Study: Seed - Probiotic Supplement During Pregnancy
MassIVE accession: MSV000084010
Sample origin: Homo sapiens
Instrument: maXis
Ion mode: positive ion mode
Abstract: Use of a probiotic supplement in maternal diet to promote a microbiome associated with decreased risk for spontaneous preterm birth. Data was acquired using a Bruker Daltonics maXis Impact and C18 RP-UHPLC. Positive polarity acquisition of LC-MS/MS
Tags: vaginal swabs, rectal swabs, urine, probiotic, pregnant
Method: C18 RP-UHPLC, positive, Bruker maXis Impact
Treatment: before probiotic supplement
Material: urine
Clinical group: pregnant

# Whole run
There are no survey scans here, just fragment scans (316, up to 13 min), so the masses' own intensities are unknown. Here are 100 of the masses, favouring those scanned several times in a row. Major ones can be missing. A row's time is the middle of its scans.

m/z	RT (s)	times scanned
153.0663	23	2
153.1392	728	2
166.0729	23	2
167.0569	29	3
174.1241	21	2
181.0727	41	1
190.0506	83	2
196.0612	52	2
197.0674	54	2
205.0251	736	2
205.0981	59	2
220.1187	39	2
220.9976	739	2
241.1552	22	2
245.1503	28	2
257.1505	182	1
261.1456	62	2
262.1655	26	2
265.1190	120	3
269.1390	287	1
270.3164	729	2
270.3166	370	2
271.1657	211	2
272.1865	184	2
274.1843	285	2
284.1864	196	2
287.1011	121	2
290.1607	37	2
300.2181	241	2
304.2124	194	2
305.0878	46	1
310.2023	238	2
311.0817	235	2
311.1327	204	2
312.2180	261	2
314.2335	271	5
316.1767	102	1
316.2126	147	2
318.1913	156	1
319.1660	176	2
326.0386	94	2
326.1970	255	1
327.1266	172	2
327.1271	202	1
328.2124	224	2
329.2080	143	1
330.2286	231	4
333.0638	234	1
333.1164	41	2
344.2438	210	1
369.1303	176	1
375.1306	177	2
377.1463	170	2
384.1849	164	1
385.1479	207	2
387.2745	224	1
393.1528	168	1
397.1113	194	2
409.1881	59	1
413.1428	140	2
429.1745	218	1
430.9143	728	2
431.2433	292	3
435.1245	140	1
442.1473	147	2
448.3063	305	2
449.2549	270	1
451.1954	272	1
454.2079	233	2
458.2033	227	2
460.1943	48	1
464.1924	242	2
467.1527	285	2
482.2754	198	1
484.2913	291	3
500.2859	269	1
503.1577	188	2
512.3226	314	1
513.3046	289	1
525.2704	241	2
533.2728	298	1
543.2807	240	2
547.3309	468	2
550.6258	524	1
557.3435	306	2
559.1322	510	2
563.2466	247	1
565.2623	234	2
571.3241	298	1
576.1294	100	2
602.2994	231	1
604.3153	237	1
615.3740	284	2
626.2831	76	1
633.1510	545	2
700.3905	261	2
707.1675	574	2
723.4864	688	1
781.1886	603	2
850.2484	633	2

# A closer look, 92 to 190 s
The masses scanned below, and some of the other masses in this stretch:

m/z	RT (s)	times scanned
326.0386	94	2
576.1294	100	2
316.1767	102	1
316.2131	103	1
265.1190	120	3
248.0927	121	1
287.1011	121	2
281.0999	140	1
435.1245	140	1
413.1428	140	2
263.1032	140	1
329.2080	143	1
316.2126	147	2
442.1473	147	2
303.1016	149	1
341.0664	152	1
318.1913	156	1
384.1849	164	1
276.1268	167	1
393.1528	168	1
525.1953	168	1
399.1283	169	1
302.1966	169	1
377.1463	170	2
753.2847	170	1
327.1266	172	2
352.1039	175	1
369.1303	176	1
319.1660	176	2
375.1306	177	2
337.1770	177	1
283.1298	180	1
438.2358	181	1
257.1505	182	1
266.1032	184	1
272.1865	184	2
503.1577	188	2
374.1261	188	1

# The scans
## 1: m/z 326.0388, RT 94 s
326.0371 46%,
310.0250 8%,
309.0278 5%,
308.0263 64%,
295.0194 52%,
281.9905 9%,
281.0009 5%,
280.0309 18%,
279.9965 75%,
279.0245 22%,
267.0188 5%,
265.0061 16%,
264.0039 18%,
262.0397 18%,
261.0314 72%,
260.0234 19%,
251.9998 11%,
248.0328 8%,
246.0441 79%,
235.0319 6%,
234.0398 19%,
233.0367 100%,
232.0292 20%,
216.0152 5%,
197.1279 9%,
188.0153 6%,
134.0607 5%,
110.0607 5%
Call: [M+H]+ of C11H11N5O3S2, probably Urothion, CSc1c(C(O)CO)sc2nc3nc(N)[nH]c(=O)c3nc12.
Chance of each structure for C11H11N5O3S2 [M+H]+:
0.77 Urothion, CSc1c(C(O)CO)sc2nc3nc(N)[nH]c(=O)c3nc12
0.23 none of these
Annotated peaks:
326.0371: C11H12N5O3S2+ precursor
295.0194: C10H9N5O2S2+•
279.9965: C9H6N5O2S2+ (loss of C2H6O)
279.0245: C10H9N5OS2+•
262.0397: C10H8N5O2S+ (loss of CH4OS)
261.0314: C10H7N5O2S+•
233.0367: C9H7N5OS+•
232.0292: C9H6N5OS+ (loss of C2H6O2S)
134.0607: C8H8NO+
110.0607: C6H8NO+

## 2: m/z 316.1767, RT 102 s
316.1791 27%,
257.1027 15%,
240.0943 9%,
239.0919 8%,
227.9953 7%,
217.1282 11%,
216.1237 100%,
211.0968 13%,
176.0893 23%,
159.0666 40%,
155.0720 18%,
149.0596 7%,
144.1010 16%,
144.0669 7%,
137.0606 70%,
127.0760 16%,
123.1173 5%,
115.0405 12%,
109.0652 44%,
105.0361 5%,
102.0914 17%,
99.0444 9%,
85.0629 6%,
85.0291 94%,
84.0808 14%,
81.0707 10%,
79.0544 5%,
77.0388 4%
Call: Tentatively the lipid CAR 8:2;O2 (C15H25NO6, [M+H]+).
Annotated peaks:
316.1791: C15H26NO6+ precursor
257.1027: C12H17O6+ (loss of C3H9N)
239.0919: C12H15O5+
216.1237: C10H18NO4+
211.0968: C11H15O4+
159.0666: C7H11O4+
149.0596: C9H9O2+
144.0669: C6H10NO3+
137.0606: C8H9O2+
127.0760: C7H11O2+
123.1173: C9H15+
109.0652: C7H9O+
102.0914: C5H12NO+
99.0444: C5H7O2+
85.0291: C4H5O2+
84.0808: C5H10N+
81.0707: C6H9+
79.0544: C6H7+
77.0388: C6H5+

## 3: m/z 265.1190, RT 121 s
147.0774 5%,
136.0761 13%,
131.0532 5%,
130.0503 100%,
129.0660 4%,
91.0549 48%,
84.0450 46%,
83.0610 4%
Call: [M+H]+ of Phenylacetylglutamine (C13H16N2O4); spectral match. NC(=O)CCC(NC(=O)Cc1ccccc1)C(=O)O. (Organic acids and derivatives > Carboxylic acids and derivatives).
Annotated peaks:
147.0774: C5H11N2O3+
136.0761: C8H10NO+
130.0503: C5H8NO3+
129.0660: C5H9N2O2+
91.0549: C7H7+ benzyl/tropylium
84.0450: C4H6NO+
83.0610: C4H7N2+

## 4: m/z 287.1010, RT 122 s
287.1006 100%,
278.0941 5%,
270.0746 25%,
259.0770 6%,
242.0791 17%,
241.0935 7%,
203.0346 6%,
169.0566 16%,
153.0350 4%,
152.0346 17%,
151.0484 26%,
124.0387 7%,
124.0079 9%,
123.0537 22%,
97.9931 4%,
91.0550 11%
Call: Appears at about the same time as scan 3, and together they fit one molecule, C13H16N2O4, as [M+H]+ there and [M+Na]+ here. C13H16N2O4, seen as [M+Na]+; assigned to Phenylacetylglutamine, NC(=O)CCC(NC(=O)Cc1ccccc1)C(=O)O. Class: Carboxylic acids and derivatives.
Chance of each structure for C13H16N2O4 [M+Na]+:
0.94 Phenylacetylglutamine, NC(=O)CCC(NC(=O)Cc1ccccc1)C(=O)O
0.06 none of these
Annotated peaks:
287.1006: C13H16N2NaO4+ precursor
270.0746: C13H13NNaO4+ (loss of NH3)
242.0791: C12H13NNaO3+ (loss of CH3NO)
203.0346: C11H7O4+
152.0346: C7H6NO3+
151.0484: C5H8N2NaO2+
123.0537: C4H8N2NaO+
91.0550: C7H7+ benzyl/tropylium

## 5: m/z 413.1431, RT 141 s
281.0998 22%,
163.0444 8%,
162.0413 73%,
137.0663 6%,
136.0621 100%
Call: [M+H]+, C15H20N6O8, CC(O)C(NC(=O)Nc1ncnc2c1ncn2C1OC(CO)C(O)C1O)C(=O)O, N6-Threonylcarbamoyladenosine [level 2]. Belongs to Purine nucleosides.
Annotated peaks:
136.0621: C5H6N5+ protonated adenine

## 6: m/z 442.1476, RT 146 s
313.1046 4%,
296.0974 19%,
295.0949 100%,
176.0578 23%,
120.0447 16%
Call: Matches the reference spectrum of folic acid. Formula C19H19N7O6, ion [M+H]+, structure Nc1nc(=O)c2nc(CNc3ccc(C(=O)NC(CCC(=O)O)C(=O)O)cc3)cnc2[nH]1. Class: Organic acids and derivatives > Carboxylic acids and derivatives.
Annotated peaks:
313.1046: C14H13N6O3+
176.0578: C7H6N5O+
120.0447: C7H6NO+

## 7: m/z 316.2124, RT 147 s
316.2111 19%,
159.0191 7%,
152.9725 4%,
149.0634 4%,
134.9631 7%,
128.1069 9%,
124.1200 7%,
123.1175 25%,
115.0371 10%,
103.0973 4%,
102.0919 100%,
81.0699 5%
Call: Likely formula C16H29NO5 ([M+H]+, ion C16H30NO5+). Class: Fatty Acyls.
Chance of each structure for C16H29NO5 [M+H]+:
0.11 COC(=O)CCC(=O)OCCN1C(C)(C)CC(O)CC1(C)C
0.03 CC1(C)CC(OC(=O)CCCC(=O)O)CC(C)(C)N1CCO (in silico)
0.03 COC(=O)CCC(=O)OC1CC(C)(C)N(CCO)C(C)(C)C1 (in silico)
0.83 none of these
Annotated peaks:
316.2111: C16H30NO5+ precursor
128.1069: C7H14NO+
123.1175: C9H15+
102.0919: C5H12NO+
81.0699: C6H9+

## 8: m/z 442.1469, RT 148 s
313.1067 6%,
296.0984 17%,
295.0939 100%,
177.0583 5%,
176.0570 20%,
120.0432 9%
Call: Level 2: folic acid | C19H19N7O6 | [M+H]+ | Nc1nc(=O)c2nc(CNc3ccc(C(=O)NC(CCC(=O)O)C(=O)O)cc3)cnc2[nH]1. Class: Carboxylic acids and derivatives.
Annotated peaks:
313.1067: C14H13N6O3+

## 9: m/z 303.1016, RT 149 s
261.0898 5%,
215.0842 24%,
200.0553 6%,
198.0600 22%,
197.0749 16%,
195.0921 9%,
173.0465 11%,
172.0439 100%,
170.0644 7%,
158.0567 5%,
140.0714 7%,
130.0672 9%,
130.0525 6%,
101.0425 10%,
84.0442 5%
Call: Likely formula C12H18N2O5S ([M+H]+, ion C12H19N2O5S+). Class: Carboxylic acids and derivatives.
Annotated peaks:
200.0553: C8H10NO5+
198.0600: C9H12NO2S+
197.0749: C9H13N2OS+
172.0439: C7H10NO2S+
170.0644: C8H12NOS+
140.0714: C7H10NO2+
101.0425: C5H9S+
84.0442: C4H6NO+

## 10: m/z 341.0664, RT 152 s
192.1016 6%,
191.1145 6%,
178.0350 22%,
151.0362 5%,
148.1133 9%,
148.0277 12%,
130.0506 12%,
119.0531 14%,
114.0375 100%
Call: Tentatively Thujan-3-ol, CC(=O)NC(CSC(S)=NCCCC[S+](C)[O-])C(=O)O (C11H20N2O4S3, [M+H]+). Class: Carboxylic acids and derivatives.
Chance of each structure for C11H20N2O4S3 [M+H]+:
0.62 Thujan-3-ol, CC(=O)NC(CSC(S)=NCCCC[S+](C)[O-])C(=O)O
0.38 none of these
Annotated peaks:
151.0362: C4H11N2S2+
148.1133: C10H14N+
148.0277: C7H4N2O2+•
130.0506: C5H8NO3+
119.0531: C5H11OS+
114.0375: C5H8NS+

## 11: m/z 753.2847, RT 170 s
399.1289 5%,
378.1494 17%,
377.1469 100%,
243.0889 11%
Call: Ion formula C34H41N8O12+; adduct and structure open. Class: Pteridines and derivatives.
Annotated peaks:
243.0889: C12H11N4O2+

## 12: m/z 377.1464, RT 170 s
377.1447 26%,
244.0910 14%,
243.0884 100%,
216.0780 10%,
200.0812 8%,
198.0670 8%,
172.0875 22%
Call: Level 2: Riboflavin | C17H20N4O6 | [M+H]+ | Cc1cc2nc3c(=O)[nH]c(=O)nc-3n(CC(O)C(O)C(O)CO)c2cc1C. (Organoheterocyclic compounds > Pteridines and derivatives).
Annotated peaks:
377.1447: C17H21N4O6+ precursor
198.0670: C11H8N3O+
172.0875: C10H10N3+

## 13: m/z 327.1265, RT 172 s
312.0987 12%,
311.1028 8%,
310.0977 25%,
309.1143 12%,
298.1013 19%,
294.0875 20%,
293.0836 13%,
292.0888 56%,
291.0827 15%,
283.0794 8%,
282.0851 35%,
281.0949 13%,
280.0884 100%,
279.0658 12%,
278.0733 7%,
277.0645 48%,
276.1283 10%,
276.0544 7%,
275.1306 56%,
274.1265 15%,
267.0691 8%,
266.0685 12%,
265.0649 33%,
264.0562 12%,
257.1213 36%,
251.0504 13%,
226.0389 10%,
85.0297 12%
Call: Neutral losses: H2O + NH3 to 292.0888. Candidate ion formulas, none certain: C20H15N4O+, score 0.52. Top candidate: [M+H]+ of C20H14N4O. Under C20H15N4O+: fragments: 310.0977 C20H12N3O+, 309.1143 C20H13N4+, 280.0884 C19H10N3+. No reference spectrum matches.

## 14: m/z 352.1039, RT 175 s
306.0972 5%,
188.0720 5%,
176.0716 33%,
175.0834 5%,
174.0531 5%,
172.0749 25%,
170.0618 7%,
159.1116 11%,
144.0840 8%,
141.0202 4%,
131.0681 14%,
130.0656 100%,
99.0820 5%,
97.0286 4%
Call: Likely formula C16H17NO8 ([M+H]+, ion C16H18NO8+).
Chance of each structure for C16H17NO8 [M+H]+:
0.19 O=C(O)Cc1cn(C2OC(C(=O)O)C(O)C(O)C2O)c2ccccc12 (in silico)
0.04 Indolylacetylglucuronide, O=C(Cc1c[nH]c2ccccc12)OC1OC(C(=O)O)C(O)C(O)C1O
0.77 none of these
Annotated peaks:
306.0972: C15H16NO6+ (loss of CH2O2)
188.0720: C11H10NO2+
176.0716: C10H10NO2+
130.0656: C9H8N+
97.0286: C5H5O2+

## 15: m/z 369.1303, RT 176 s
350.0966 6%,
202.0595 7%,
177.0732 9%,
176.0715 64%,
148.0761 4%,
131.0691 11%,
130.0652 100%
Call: Comes out with scan 14, and the two masses fit one molecule, C16H17NO8, as [M+H]+ there and [M+NH4]+ here. That would make the ion C16H21N2O8+.
Chance of each structure for C16H17NO8 [M+NH4]+:
0.13 O=C(O)Cc1cn(C2OC(C(=O)O)C(O)C(O)C2O)c2ccccc12 (in silico)
0.05 Indolylacetylglucuronide, O=C(Cc1c[nH]c2ccccc12)OC1OC(C(=O)O)C(O)C(O)C1O
0.82 none of these
Annotated peaks:
176.0715: C10H10NO2+
148.0761: C9H10NO+
130.0652: C9H8N+

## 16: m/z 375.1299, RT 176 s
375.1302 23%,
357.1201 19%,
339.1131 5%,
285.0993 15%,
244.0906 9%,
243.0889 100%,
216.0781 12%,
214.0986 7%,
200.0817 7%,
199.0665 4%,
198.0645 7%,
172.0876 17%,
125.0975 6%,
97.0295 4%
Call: Likely formula C17H18N4O6 ([M+H]+, ion C17H19N4O6+). Class: Pteridines and derivatives.
Chance of each structure for C17H18N4O6 [M+H]+:
0.27 Cc1cc2nc3c(=O)[nH]c(=O)nc-3n(CC(O)C(O)C(=O)CO)c2cc1C
0.06 Cc1cc2nc3c(=O)[nH]c(=O)nc-3n(CC3OC(O)C(O)C3O)c2cc1C
0.67 none of these
Annotated peaks:
375.1302: C17H19N4O6+ precursor
357.1201: C17H17N4O5+ (loss of H2O)
285.0993: C14H13N4O3+ (loss of C3H6O3)
243.0889: C12H11N4O2+
216.0781: C11H10N3O2+
214.0986: C12H12N3O+
200.0817: C11H10N3O+
172.0876: C10H10N3+
125.0975: C8H13O+
97.0295: C5H5O2+

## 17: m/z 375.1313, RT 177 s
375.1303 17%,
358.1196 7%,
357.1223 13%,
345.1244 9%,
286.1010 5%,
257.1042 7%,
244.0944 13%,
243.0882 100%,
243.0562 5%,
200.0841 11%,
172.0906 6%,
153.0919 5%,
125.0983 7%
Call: Likely formula C17H18N4O6 ([M+H]+, ion C17H19N4O6+). Class: Pteridines and derivatives.
Chance of each structure for C17H18N4O6 [M+H]+:
0.27 Cc1cc2nc3c(=O)[nH]c(=O)nc-3n(CC(O)C(O)C(=O)CO)c2cc1C
0.06 Cc1cc2nc3c(=O)[nH]c(=O)nc-3n(CC3OC(O)C(O)C3O)c2cc1C
0.67 none of these
Annotated peaks:
375.1303: C17H19N4O6+ precursor
357.1223: C17H17N4O5+ (loss of H2O)
243.0882: C12H11N4O2+
200.0841: C13H12O2+•
153.0919: C9H13O2+

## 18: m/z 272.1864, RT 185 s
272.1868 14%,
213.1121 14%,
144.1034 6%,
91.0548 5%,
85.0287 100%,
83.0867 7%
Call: [M+H]+ of CAR 7:1, C14H25NO4 (rule-based lipid annotation).
Annotated peaks:
272.1868: C14H26NO4+ precursor
213.1121: C11H17O4+ (loss of C3H9N)
144.1034: C7H14NO2+
91.0548: C7H7+
85.0287: C4H5O2+
83.0867: C6H11+

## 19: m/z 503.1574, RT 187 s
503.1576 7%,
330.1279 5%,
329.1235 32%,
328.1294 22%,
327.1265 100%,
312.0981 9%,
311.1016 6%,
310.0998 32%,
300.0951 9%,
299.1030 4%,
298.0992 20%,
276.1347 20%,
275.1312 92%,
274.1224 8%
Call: Tentatively O=C(O)C1OC(Oc2cnc3c(c2)CCc2cc(Cl)ccc2C3=C2CCNCC2)C(O)C(O)C1O or a related isomer (C25H27ClN2O7, [M+H]+).
Annotated peaks:
503.1576: C25H28ClN2O7+ precursor
327.1265: C19H20ClN2O+
310.0998: C19H17ClNO+
298.0992: C18H17ClNO+
275.1312: C16H20ClN2+
274.1224: C13H21ClNO3+

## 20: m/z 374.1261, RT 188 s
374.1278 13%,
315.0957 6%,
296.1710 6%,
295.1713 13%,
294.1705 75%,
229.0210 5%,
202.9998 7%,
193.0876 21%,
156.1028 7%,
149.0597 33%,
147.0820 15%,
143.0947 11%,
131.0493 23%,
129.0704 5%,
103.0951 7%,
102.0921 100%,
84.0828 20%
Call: Likely formula C16H23NO7S ([M+H]+, ion C16H24NO7S+).
Chance of each structure for C16H23NO7S [M+H]+:
0.46 O=C(CCCCc1ccc(O)c(OS(=O)(=O)O)c1)N1CCC(O)CC1
0.03 O=C(CCCCc1ccc(O)c(OS(=O)(=O)O)c1)N1CCCC(O)C1 (in silico)
0.51 none of these
Annotated peaks:
374.1278: C16H24NO7S+ precursor
294.1705: C16H24NO4+ (loss of SO3)
193.0876: C11H13O3+
156.1028: C8H14NO2+
149.0597: C9H9O2+
147.0820: C10H11O+
131.0493: C9H7O+
129.0704: C10H9+
102.0921: C5H12NO+

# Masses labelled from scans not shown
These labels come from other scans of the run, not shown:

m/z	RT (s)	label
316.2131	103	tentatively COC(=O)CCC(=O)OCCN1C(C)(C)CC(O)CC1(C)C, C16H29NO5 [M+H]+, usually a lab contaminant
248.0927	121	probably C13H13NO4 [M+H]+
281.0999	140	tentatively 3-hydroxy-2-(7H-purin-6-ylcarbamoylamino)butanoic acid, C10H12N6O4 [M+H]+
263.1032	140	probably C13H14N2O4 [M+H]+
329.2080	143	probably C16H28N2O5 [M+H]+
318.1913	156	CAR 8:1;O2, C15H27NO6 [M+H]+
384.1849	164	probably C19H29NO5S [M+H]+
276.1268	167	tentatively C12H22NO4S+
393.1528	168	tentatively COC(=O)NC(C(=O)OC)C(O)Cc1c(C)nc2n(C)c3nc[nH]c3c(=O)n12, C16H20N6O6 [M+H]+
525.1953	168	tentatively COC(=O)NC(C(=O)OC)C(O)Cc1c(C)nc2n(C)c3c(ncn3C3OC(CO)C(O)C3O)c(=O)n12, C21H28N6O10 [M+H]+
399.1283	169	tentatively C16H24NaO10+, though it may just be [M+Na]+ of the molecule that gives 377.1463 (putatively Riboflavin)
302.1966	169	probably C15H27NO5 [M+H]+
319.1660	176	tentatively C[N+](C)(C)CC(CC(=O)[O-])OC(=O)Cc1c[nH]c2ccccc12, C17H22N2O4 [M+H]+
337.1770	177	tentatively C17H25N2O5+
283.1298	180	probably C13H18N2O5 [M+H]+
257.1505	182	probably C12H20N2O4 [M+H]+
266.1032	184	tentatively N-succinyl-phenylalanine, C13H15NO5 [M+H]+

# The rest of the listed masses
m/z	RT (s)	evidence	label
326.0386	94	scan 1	likely Urothion, C11H11N5O3S2 [M+H]+
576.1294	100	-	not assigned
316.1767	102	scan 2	tentatively CAR 8:2;O2, C15H25NO6 [M+H]+
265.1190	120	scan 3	putatively Phenylacetylglutamine, C13H16N2O4 [M+H]+
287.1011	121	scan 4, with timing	probably [M+Na]+ of the molecule that gives 265.1190 (putatively Phenylacetylglutamine)
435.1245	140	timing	probably [M+Na]+ of the molecule that gives 413.1428 (putatively N6-Threonylcarbamoyladenosine)
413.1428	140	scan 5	putatively N6-Threonylcarbamoyladenosine, C15H20N6O8 [M+H]+
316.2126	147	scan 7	probably C16H29NO5 [M+H]+
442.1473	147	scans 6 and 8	putatively folic acid, C19H19N7O6 [M+H]+
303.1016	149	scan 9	probably C12H18N2O5S [M+H]+
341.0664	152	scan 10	tentatively Thujan-3-ol, C11H20N2O4S3 [M+H]+
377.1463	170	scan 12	putatively Riboflavin, C17H20N4O6 [M+H]+
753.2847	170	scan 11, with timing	probably [2M+H]+ of the molecule that gives 377.1463 (putatively Riboflavin)
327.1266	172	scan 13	not assigned
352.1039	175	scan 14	probably C16H17NO8 [M+H]+
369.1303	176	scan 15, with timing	probably [M+NH4]+ of the molecule that gives 352.1039 (C16H17NO8)
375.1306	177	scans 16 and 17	probably C17H18N4O6 [M+H]+
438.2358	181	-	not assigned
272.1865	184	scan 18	CAR 7:1, C14H25NO4 [M+H]+
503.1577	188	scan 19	tentatively O=C(O)C1OC(Oc2cnc3c(c2)CCc2cc(Cl)ccc2C3=C2CCNCC2)C(O)C(O)C1O or an isomer, C25H27ClN2O7 [M+H]+
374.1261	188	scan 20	probably C16H23NO7S [M+H]+

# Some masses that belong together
- At 120 s, 2 masses probably come from one molecule, putatively Phenylacetylglutamine (C13H16N2O4): 265.1190 [M+H]+ and 287.1011 [M+Na]+.
- At 140 s, 2 masses probably come from one molecule, putatively N6-Threonylcarbamoyladenosine (C15H20N6O8): 413.1428 [M+H]+ and 435.1245 [M+Na]+.
- At 170 s, 2 masses probably come from one molecule, putatively Riboflavin (C17H20N4O6): 377.1463 [M+H]+ and 753.2847 [2M+H]+.
- At 175 s, 2 masses probably come from one molecule, C16H17NO8: 352.1039 [M+H]+ and 369.1303 [M+NH4]+.